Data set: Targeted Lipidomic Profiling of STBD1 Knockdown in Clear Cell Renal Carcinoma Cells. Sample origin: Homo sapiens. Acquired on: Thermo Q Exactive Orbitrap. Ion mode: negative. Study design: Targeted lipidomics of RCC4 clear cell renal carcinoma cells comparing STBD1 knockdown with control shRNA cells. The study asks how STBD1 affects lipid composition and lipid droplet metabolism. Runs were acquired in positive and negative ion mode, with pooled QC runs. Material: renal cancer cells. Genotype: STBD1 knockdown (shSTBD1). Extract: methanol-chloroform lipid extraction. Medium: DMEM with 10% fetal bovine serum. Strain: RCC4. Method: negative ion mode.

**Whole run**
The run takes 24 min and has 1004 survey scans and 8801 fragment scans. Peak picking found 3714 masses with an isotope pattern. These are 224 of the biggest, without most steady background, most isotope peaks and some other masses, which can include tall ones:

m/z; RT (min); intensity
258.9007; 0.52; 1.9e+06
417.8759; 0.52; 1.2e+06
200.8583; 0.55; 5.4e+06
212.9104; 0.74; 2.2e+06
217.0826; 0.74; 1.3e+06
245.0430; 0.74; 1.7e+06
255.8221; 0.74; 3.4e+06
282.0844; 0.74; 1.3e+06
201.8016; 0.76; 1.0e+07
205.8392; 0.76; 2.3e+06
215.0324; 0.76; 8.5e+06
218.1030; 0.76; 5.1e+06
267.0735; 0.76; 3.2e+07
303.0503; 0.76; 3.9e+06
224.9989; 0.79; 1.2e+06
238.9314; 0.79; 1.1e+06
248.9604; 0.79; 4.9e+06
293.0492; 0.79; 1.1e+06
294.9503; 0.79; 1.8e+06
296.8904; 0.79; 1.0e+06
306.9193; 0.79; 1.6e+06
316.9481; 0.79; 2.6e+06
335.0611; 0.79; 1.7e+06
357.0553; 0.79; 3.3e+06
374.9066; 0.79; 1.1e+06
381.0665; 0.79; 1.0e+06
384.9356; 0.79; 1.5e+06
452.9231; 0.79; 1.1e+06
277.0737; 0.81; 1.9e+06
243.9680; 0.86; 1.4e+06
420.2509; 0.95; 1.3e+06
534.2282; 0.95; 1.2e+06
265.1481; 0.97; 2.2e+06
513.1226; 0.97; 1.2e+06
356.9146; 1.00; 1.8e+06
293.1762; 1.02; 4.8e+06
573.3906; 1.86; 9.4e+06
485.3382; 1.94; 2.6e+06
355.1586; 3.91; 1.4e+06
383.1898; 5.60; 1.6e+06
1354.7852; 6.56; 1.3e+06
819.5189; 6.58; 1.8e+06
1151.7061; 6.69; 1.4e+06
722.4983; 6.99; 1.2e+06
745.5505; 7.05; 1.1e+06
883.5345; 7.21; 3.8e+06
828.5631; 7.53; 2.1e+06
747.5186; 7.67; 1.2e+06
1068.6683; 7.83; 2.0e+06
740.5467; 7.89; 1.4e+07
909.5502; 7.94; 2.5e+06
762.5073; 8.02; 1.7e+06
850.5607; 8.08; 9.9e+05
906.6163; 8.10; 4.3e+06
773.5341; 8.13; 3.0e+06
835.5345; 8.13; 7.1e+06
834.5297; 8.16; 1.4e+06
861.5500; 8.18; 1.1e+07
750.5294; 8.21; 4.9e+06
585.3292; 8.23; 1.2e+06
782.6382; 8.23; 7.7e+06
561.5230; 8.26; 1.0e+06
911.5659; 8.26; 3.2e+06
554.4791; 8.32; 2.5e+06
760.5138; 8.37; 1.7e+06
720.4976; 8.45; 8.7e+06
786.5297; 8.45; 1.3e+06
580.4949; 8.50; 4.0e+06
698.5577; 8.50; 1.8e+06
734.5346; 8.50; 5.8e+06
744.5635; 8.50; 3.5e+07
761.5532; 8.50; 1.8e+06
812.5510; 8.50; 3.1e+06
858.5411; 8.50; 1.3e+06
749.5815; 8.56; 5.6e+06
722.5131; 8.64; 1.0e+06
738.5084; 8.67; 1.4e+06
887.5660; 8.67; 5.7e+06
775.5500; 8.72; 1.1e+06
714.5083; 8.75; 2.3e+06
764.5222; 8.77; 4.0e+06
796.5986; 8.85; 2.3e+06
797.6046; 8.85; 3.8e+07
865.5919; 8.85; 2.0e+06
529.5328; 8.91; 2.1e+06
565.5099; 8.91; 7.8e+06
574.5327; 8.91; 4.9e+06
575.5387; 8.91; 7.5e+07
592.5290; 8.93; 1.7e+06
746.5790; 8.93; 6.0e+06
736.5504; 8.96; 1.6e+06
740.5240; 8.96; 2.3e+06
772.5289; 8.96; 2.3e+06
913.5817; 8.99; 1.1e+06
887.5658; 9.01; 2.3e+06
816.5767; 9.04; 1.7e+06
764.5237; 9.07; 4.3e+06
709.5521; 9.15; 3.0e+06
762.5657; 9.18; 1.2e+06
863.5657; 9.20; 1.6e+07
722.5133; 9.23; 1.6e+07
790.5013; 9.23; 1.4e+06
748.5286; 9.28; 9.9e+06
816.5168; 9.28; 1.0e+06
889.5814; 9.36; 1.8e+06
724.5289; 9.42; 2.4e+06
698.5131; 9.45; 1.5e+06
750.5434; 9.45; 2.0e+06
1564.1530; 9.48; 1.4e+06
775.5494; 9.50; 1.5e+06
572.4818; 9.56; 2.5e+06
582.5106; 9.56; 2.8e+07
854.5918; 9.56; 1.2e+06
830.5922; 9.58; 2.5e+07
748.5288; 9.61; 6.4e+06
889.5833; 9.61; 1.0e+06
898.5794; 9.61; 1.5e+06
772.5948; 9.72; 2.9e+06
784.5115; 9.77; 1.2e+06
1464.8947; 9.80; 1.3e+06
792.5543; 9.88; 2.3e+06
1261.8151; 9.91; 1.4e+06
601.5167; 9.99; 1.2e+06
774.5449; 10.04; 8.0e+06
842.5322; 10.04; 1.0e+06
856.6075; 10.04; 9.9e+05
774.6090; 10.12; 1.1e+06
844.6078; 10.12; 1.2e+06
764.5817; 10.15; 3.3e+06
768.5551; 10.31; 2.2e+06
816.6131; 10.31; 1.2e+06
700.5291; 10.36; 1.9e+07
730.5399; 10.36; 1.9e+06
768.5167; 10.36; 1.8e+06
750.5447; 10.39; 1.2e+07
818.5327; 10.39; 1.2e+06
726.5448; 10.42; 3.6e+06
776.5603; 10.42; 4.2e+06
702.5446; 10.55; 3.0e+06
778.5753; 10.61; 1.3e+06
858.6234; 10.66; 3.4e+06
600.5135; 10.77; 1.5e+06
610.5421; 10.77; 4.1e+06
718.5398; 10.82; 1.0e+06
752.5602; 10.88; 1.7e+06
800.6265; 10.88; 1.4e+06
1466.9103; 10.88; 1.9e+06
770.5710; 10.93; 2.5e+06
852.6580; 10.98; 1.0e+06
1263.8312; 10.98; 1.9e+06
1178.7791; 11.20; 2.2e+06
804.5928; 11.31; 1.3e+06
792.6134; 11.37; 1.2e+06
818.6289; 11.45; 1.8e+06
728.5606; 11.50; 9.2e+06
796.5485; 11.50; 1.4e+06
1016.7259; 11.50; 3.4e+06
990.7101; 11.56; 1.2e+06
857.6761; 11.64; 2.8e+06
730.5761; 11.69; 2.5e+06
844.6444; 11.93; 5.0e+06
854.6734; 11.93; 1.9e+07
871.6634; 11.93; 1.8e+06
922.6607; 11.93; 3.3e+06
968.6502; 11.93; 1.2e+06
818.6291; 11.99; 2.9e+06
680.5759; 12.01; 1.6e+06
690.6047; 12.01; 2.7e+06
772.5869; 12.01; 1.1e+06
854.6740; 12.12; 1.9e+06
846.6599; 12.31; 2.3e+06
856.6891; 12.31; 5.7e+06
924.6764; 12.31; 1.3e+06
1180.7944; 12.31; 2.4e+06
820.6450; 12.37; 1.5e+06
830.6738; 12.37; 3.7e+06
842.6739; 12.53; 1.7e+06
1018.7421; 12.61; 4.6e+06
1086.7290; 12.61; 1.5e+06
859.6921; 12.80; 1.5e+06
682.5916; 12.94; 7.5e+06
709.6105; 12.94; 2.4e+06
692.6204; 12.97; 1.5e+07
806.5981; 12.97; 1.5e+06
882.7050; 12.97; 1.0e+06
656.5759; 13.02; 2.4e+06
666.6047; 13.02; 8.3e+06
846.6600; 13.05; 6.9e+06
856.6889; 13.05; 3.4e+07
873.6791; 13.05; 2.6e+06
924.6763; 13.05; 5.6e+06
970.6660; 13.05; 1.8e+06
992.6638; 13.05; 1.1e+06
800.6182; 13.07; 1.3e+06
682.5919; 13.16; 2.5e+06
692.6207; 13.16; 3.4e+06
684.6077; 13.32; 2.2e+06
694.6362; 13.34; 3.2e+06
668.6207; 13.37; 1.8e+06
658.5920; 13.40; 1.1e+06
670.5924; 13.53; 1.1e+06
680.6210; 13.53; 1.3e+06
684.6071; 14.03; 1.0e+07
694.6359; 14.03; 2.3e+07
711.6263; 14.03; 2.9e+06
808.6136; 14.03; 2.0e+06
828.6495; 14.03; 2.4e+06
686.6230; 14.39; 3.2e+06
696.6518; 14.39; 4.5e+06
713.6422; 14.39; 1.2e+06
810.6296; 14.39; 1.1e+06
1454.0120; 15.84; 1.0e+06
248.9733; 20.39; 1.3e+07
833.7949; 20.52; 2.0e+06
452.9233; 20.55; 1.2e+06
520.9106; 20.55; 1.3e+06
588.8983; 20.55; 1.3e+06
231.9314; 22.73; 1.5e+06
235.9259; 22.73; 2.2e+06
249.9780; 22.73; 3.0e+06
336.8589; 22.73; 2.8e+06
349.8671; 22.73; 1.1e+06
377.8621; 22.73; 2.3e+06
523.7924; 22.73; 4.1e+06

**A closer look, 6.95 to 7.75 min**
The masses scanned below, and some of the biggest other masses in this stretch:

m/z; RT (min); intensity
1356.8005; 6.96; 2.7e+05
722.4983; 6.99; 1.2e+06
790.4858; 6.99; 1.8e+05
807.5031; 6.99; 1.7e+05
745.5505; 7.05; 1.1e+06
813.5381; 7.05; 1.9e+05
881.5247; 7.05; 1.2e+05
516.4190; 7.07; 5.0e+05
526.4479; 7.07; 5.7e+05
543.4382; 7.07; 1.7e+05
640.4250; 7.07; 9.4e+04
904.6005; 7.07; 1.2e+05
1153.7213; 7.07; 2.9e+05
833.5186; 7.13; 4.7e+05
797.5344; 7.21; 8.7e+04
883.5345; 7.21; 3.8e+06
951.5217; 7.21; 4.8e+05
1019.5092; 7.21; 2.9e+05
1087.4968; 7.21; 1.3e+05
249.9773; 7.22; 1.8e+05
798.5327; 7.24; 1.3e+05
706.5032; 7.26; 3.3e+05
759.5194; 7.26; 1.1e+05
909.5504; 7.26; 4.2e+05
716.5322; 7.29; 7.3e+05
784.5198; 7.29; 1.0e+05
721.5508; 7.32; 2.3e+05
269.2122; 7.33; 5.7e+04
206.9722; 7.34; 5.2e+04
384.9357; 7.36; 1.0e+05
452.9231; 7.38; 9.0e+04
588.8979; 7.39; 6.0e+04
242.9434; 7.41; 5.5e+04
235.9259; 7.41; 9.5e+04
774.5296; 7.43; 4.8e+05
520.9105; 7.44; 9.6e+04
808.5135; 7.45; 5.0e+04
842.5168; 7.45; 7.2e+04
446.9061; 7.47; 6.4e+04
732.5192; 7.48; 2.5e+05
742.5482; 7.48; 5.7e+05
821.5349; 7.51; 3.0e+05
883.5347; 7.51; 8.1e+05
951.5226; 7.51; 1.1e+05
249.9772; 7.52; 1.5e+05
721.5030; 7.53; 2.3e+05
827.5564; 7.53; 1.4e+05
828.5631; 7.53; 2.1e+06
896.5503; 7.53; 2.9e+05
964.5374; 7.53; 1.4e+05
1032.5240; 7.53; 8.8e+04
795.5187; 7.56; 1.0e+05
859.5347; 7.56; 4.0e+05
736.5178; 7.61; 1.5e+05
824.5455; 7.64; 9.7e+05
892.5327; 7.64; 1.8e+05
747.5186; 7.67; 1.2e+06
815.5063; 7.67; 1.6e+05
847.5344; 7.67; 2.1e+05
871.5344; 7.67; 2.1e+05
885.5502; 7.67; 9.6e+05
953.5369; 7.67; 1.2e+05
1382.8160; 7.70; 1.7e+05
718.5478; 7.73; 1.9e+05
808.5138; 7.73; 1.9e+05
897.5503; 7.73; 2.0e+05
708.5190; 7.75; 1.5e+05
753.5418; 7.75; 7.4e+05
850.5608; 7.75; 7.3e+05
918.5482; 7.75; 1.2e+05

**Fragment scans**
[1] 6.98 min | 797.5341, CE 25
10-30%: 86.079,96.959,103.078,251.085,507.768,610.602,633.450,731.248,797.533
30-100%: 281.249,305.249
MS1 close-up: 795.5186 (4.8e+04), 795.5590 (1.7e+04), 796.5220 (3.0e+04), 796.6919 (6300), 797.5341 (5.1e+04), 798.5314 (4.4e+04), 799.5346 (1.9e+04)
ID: Likely formula C44H79O10P ([M-H]-, ion C44H78O10P-). Likely class: Glycerophospholipids.
Peak assignments:
281.249 = C18H33O2-
305.249 = C20H33O2-
633.450 = C34H66O8P-
797.533 = C44H78O10P- (precursor)

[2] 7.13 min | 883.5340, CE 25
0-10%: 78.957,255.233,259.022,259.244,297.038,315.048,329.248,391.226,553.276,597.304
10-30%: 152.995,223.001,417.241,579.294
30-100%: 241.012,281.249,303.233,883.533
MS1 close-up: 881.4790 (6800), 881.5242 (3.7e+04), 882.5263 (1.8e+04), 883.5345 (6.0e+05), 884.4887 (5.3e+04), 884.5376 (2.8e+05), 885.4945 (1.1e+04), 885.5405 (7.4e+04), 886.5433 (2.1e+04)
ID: Fragments are those of a phosphatidylinositol. Mass fits PI 18:1_20:4, C47H81O13P, as [M-H]-.
Peak assignments:
223.001 = C6H8O7P-
241.012 = C6H10O8P-
255.233 = C16H31O2-
259.022 = C6H12O9P-
259.244 = C19H31-
281.249 = C18H33O2-
297.038 = C9H14O9P-
303.233 = C20H31O2-
315.048 = C9H16O10P-
329.248 = C22H33O2-
391.226 = C19H36O6P-
417.241 = C21H38O6P-
579.294 = C27H48O11P-
597.304 = C27H50O12P-
883.533 = C47H80O13P- (precursor)

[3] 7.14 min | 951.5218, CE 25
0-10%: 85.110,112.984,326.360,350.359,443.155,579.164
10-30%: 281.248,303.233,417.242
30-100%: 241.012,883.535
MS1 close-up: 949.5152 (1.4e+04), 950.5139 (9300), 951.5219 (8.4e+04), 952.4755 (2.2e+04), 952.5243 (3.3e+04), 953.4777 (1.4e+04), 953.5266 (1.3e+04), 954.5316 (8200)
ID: Appears at about the same time as scan 2, and the two masses fit one molecule, C47H81O13P, as [M-H]- there and [M-H+HCOONa]- here. [M-H+HCOONa]- of PI 38:5, C47H81O13P. This ion alone may not settle the call.
Peak assignments:
281.248 = C18H33O2-
303.233 = C20H31O2-
883.535 = C47H80O13P- (loss of CHNaO2)

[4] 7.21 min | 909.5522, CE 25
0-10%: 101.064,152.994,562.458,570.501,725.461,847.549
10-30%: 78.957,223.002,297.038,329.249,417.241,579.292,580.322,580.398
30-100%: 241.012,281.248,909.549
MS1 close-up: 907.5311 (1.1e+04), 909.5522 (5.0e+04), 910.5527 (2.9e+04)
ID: Fragments are those of a phosphatidylinositol. Mass fits PI 18:1_22:5, C49H83O13P, as [M-H]-.
Peak assignments:
223.002 = C6H8O7P-
241.012 = C6H10O8P-
281.248 = C18H33O2-
297.038 = C9H14O9P-
329.249 = C22H33O2-
417.241 = C21H38O6P-
570.501 = C38H66O3-•
580.398 = C33H56O8-•
847.549 = C48H80O10P- (loss of CH2O3)
909.549 = C49H82O13P- (precursor)

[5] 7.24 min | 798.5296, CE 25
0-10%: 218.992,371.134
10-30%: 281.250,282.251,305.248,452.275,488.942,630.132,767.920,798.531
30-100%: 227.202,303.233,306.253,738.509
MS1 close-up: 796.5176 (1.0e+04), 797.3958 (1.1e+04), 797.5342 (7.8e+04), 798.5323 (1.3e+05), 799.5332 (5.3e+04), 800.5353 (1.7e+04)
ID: [M+HCOO]- of PC 14:0_20:4, C42H76NO8P (rule-based lipid annotation). Chain lengths come from the fragments; sn-positions and double-bond positions are open.
Peak assignments:
227.202 = C14H27O2-
281.250 = C18H33O2-
303.233 = C20H31O2-
305.248 = C20H33O2-
738.509 = C41H73NO8P- (loss of C2H4O2)
798.531 = C43H77NO10P- (precursor)

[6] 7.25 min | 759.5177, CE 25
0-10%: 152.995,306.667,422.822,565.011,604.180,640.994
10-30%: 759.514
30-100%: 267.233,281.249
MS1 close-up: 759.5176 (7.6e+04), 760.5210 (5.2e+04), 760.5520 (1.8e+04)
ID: [M-H]- of PG 17:1_18:1, C41H77O10P (rule-based lipid annotation).
Peak assignments:
152.995 = C3H6O5P-
267.233 = C17H31O2-
281.249 = C18H33O2-
759.514 = C41H76O10P- (precursor)

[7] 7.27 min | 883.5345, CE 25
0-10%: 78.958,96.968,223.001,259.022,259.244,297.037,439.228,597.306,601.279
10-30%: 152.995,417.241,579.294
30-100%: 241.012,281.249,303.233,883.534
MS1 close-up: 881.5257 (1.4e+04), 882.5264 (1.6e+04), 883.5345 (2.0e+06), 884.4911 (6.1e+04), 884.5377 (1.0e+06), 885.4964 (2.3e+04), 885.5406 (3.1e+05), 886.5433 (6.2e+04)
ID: PI 18:1_20:4, C47H81O13P, [M-H]-; phosphatidylinositol by its class-specific fragments. Double-bond positions are not determined.
Peak assignments:
223.001 = C6H8O7P-
241.012 = C6H10O8P-
259.022 = C6H12O9P-
259.244 = C19H31-
281.249 = C18H33O2-
297.037 = C9H14O9P-
303.233 = C20H31O2-
417.241 = C21H38O6P-
439.228 = C30H31O3-
579.294 = C27H48O11P-
597.306 = C27H50O12P-
601.279 = C29H46O11P-
883.534 = C47H80O13P- (precursor)

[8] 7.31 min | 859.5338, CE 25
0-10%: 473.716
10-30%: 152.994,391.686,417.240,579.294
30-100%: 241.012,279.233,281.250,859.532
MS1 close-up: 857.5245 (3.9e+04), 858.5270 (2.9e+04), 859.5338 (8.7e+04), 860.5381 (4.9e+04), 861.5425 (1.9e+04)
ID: Lipid: PI 18:1_18:2 (C45H81O13P, [M-H]-). Double-bond positions are not determined.
Peak assignments:
241.012 = C6H10O8P-
279.233 = C18H31O2-
417.240 = C21H38O6P-
579.294 = C27H48O11P-
859.532 = C45H80O13P- (precursor)

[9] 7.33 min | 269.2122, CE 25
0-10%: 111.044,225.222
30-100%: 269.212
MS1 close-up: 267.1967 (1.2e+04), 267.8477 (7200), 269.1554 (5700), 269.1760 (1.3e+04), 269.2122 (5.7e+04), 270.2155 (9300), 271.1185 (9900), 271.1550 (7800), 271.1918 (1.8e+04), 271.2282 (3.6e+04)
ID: The ion is C16H29O3-. This scan alone may not settle the call.
Peak assignments:
225.222 = C15H29O- (loss of CO2)
269.212 = C16H29O3- (precursor)

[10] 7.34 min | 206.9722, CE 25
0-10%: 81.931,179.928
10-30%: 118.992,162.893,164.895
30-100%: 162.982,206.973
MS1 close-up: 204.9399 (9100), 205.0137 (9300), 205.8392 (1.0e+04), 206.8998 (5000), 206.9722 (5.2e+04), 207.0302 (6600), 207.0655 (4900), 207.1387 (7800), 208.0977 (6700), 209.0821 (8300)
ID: Likely inorganic or metal-containing ion.

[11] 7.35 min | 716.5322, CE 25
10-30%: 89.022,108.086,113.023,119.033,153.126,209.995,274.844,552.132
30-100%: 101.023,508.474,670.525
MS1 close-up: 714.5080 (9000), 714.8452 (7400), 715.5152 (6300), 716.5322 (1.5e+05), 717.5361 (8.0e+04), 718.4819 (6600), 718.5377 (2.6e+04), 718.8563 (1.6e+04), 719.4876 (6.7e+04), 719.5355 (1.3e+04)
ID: The ion is C39H74NO10-.

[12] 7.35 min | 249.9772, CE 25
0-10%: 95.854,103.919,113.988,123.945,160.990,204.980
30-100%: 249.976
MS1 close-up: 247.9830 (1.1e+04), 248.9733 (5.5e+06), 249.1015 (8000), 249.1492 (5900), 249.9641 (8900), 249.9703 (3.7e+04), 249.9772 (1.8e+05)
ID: Likely inorganic or metal-containing ion.

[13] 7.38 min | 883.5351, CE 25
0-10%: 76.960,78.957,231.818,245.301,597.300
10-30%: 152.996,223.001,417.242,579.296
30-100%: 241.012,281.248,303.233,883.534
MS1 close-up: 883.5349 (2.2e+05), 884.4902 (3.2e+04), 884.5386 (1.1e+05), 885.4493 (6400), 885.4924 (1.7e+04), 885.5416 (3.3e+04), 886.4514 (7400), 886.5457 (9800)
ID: PI 18:1_20:4, C47H81O13P, [M-H]-; phosphatidylinositol by its class-specific fragments.
Peak assignments:
152.996 = C3H6O5P-
223.001 = C6H8O7P-
241.012 = C6H10O8P-
281.248 = C18H33O2-
303.233 = C20H31O2-
417.242 = C21H38O6P-
883.534 = C47H80O13P- (precursor)

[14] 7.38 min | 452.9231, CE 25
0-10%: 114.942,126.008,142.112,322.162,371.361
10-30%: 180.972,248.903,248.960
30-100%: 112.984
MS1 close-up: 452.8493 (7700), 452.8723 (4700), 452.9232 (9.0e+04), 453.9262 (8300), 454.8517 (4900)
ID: Likely inorganic or metal-containing ion.

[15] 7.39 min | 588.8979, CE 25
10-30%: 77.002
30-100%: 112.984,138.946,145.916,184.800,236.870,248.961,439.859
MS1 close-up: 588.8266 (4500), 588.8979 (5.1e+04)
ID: Likely inorganic or metal-containing ion.

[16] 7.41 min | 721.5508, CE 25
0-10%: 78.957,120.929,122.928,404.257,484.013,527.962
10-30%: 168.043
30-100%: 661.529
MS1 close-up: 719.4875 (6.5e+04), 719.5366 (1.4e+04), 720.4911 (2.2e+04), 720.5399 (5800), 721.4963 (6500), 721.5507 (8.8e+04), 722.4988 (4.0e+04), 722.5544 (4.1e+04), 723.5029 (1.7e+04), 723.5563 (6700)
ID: Lipid: SM 32:0;O2 (C37H77N2O6P, [M+HCOO]-). Only the total of carbons and double bonds is known.
Peak assignments:
168.043 = C4H11NO4P-
404.257 = C20H39NO5P-
661.529 = C36H74N2O6P- (loss of C2H4O2)

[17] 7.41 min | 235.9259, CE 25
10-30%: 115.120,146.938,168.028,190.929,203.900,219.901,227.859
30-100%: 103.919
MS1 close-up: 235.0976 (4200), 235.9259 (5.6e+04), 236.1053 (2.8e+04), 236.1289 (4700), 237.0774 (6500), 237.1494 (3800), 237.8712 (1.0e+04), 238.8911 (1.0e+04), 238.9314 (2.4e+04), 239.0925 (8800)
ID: Likely inorganic or metal-containing ion.

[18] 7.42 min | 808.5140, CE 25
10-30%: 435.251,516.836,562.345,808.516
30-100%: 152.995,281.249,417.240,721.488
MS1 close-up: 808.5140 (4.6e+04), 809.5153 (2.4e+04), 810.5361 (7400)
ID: Likely formula C44H76NO10P ([M-H]-, ion C44H75NO10P-).
Peak assignments:
152.995 = C3H6O5P-
281.249 = C18H33O2-
417.240 = C21H38O6P-
435.251 = C21H40O7P-
808.516 = C44H75NO10P- (precursor)

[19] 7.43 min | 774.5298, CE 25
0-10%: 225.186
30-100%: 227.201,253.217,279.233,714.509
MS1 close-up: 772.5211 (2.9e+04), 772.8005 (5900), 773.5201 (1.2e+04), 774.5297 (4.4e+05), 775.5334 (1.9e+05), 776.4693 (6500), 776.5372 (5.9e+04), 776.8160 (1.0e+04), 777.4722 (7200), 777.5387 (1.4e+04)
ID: Lipid: PC 32:2 (C40H76NO8P, [M+HCOO]-).
Peak assignments:
225.186 = C14H25O2-
227.201 = C14H27O2-
253.217 = C16H29O2-
279.233 = C18H31O2-
714.509 = C39H73NO8P- (loss of C2H4O2)

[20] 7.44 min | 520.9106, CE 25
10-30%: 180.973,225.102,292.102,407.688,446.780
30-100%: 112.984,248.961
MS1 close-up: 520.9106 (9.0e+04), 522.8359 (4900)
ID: Likely inorganic or metal-containing ion.

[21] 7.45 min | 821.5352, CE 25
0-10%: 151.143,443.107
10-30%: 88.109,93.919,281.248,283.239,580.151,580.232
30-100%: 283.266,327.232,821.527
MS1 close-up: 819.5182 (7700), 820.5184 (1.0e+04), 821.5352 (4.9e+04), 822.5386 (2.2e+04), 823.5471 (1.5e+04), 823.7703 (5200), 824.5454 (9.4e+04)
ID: The ion is C46H78O10P-.

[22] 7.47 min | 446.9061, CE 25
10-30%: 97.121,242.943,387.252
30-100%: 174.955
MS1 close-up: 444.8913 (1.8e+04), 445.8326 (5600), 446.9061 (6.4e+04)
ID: Likely inorganic or metal-containing ion.

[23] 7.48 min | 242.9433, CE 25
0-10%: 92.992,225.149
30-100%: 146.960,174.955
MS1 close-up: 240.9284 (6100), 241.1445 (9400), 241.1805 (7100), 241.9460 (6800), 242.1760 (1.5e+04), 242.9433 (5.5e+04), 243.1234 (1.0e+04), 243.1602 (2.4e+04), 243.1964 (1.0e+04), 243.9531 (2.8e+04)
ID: Likely inorganic or metal-containing ion. This scan alone may not settle the call.

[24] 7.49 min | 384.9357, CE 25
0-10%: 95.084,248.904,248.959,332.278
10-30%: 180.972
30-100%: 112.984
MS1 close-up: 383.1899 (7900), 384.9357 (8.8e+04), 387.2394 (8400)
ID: Likely salt cluster ion: C6O6F9Na2-.

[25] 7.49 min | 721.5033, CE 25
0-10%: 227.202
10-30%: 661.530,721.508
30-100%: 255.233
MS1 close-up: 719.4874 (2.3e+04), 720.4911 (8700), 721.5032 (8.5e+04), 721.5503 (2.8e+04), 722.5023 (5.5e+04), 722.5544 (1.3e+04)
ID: Ion formula probably C38H74O10P-.
Peak assignments:
227.202 = C14H27O2-
255.233 = C16H31O2-
721.508 = C38H74O10P- (precursor)

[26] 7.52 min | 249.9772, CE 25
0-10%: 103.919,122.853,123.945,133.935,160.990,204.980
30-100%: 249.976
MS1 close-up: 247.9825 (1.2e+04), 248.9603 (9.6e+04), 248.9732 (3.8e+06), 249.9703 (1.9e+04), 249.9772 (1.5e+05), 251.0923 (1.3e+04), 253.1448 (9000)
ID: Likely inorganic or metal-containing ion.

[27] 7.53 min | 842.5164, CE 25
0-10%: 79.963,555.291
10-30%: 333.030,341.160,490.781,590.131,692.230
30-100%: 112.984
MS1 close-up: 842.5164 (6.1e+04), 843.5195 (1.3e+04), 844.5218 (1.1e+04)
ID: Appears at about the same time as scan 19, and the two masses fit one molecule, C40H76NO8P, as [M+HCOO]- there and [M+HCOO+HCOONa]- here. That would make the ion C42H78NNaO12P-.

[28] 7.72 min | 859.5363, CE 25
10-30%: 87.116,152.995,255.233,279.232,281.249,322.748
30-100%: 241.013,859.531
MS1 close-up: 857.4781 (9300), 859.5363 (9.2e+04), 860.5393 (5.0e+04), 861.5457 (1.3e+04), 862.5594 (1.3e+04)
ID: PI 18:1_18:2, C45H81O13P, [M-H]-; phosphatidylinositol by its class-specific fragments.
Peak assignments:
255.233 = C16H31O2-
281.249 = C18H33O2-
859.531 = C45H80O13P- (precursor)

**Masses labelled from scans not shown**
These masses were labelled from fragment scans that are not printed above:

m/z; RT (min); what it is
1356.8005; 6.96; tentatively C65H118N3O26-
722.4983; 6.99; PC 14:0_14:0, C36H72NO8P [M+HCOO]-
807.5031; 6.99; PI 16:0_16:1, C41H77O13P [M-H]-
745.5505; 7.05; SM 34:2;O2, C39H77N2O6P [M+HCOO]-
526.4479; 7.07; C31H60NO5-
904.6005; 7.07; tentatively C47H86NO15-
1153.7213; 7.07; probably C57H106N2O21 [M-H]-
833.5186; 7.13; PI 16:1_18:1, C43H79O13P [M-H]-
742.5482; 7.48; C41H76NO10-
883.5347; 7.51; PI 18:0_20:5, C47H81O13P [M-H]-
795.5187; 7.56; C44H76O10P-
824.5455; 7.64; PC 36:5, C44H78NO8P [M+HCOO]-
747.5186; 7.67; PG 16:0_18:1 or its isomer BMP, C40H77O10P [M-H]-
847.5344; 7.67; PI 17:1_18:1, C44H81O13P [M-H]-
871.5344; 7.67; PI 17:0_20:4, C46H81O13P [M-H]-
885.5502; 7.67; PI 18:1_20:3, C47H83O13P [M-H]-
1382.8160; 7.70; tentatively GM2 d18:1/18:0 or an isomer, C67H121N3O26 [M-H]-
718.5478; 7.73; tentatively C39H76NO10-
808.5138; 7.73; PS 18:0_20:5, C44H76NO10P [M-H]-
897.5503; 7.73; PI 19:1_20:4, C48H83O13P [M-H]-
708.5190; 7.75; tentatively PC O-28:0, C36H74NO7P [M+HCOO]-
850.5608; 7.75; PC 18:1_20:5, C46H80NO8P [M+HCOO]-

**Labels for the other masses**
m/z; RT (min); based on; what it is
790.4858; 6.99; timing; probably [M+HCOO+HCOONa]- of the molecule that gives 722.4983 (PC 14:0_14:0)
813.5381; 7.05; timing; probably [M+HCOO+HCOONa]- of the molecule that gives 745.5505 (SM 34:2;O2)
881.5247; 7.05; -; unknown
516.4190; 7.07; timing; probably [M+Cl]- of the molecule that gives 526.4479 (C30H59NO3)
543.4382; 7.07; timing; probably [M+NO3]- of the molecule that gives 526.4479 (C30H59NO3)
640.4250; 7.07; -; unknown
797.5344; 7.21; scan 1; probably C44H79O10P [M-H]-
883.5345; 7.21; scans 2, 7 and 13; PI 18:1_20:4, C47H81O13P [M-H]-
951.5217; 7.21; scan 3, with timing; probably [M-H+HCOONa]- of the molecule that gives 883.5345 (PI 18:1_20:4)
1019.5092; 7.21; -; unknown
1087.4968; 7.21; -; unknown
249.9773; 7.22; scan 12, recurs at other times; probably an inorganic or metal-containing ion (perhaps background, or a peak's tail)
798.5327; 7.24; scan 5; PC 14:0_20:4, C42H76NO8P [M+HCOO]-
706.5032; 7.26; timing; probably [M+Cl]- of the molecule that gives 716.5322 (C38H73NO8)
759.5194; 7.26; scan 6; PG 17:1_18:1 or its isomer BMP, C41H77O10P [M-H]-
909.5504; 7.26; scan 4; PI 18:1_22:5, C49H83O13P [M-H]-
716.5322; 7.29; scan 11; probably C39H74NO10-, which with 706.5032 and 784.5198 fits [M+HCOO]- of C38H73NO8
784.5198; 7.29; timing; probably [M+HCOO+HCOONa]- of the molecule that gives 716.5322 (C38H73NO8)
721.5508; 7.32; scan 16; SM 32:0;O2, C37H77N2O6P [M+HCOO]-
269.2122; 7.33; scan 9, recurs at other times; probably C16H29O3- (perhaps background, or a peak's tail)
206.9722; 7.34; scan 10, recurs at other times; probably an inorganic or metal-containing ion (perhaps background, or a peak's tail)
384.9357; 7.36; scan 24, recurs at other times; probably a salt cluster ion (perhaps background, or a peak's tail)
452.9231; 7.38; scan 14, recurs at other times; probably an inorganic or metal-containing ion (perhaps background, or a peak's tail)
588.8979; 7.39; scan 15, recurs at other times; probably an inorganic or metal-containing ion (perhaps background, or a peak's tail)
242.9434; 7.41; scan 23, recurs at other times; probably an inorganic or metal-containing ion (perhaps background, or a peak's tail)
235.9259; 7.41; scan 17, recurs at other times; probably an inorganic or metal-containing ion (perhaps background, or a peak's tail)
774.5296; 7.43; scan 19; PC 32:2, C40H76NO8P [M+HCOO]-
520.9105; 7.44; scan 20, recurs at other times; probably an inorganic or metal-containing ion (perhaps background, or a peak's tail)
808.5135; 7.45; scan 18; probably C44H76NO10P [M-H]-
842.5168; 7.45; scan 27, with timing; probably [M+HCOO+HCOONa]- of the molecule that gives 774.5296 (PC 32:2)
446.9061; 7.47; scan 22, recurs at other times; probably an inorganic or metal-containing ion (perhaps background, or a peak's tail)
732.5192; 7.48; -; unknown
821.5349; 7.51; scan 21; probably C46H78O10P-
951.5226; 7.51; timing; probably [M-H+HCOONa]- of the molecule that gives 883.5347 (PI 18:0_20:5)
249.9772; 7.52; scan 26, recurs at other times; probably an inorganic or metal-containing ion (perhaps background, or a peak's tail)
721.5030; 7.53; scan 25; tentatively C38H74O10P-
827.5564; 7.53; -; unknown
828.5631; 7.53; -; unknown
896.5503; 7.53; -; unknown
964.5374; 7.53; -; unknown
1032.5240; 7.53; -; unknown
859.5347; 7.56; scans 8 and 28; PI 18:1_18:2, C45H81O13P [M-H]-
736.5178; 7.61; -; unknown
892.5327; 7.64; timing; probably [M+HCOO+HCOONa]- of the molecule that gives 824.5455 (PC 36:5)
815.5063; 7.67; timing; probably [M-H+HCOONa]- of the molecule that gives 747.5186 (PG 16:0_18:1 or its isomer BMP)
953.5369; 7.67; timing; probably [M-H+HCOONa]- of the molecule that gives 885.5502 (PI 18:1_20:3)
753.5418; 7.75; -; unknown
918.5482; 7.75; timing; probably [M+HCOO+HCOONa]- of the molecule that gives 850.5608 (PC 18:1_20:5)

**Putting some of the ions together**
- At 6.99 min, 2 masses probably come from one molecule, PC 14:0_14:0 (C36H72NO8P): 722.4983 [M+HCOO]- and 790.4858 [M+HCOO+HCOONa]-.
- At 7.05 min, 2 masses probably come from one molecule, SM 34:2;O2 (C39H77N2O6P): 745.5505 [M+HCOO]- and 813.5381 [M+HCOO+HCOONa]-.
- At 7.07 min, 3 masses probably come from one molecule, C30H59NO3: 526.4479 [M+HCOO]-, 516.4190 [M+Cl]- and 543.4382 [M+NO3]-.
- At 7.21 min, 2 masses probably come from one molecule, PI 18:1_20:4 (C47H81O13P): 883.5345 [M-H]- and 951.5217 [M-H+HCOONa]-.
- At 7.29 min, 3 masses probably come from one molecule, C38H73NO8: 716.5322 [M+HCOO]-, 706.5032 [M+Cl]- and 784.5198 [M+HCOO+HCOONa]-.
- At 7.43 min, 2 masses probably come from one molecule, PC 32:2 (C40H76NO8P): 774.5296 [M+HCOO]- and 842.5168 [M+HCOO+HCOONa]-.
- At 7.51 min, 2 masses probably come from one molecule, PI 18:0_20:5 (C47H81O13P): 883.5347 [M-H]- and 951.5226 [M-H+HCOONa]-.
- At 7.64 min, 2 masses probably come from one molecule, PC 36:5 (C44H78NO8P): 824.5455 [M+HCOO]- and 892.5327 [M+HCOO+HCOONa]-.
- At 7.67 min, 2 masses probably come from one molecule, PG 16:0_18:1 or its isomer BMP (C40H77O10P): 747.5186 [M-H]- and 815.5063 [M-H+HCOONa]-.
- At 7.67 min, 2 masses probably come from one molecule, PI 18:1_20:3 (C47H83O13P): 885.5502 [M-H]- and 953.5369 [M-H+HCOONa]-.
- At 7.75 min, 2 masses probably come from one molecule, PC 18:1_20:5 (C46H80NO8P): 850.5608 [M+HCOO]- and 918.5482 [M+HCOO+HCOONa]-.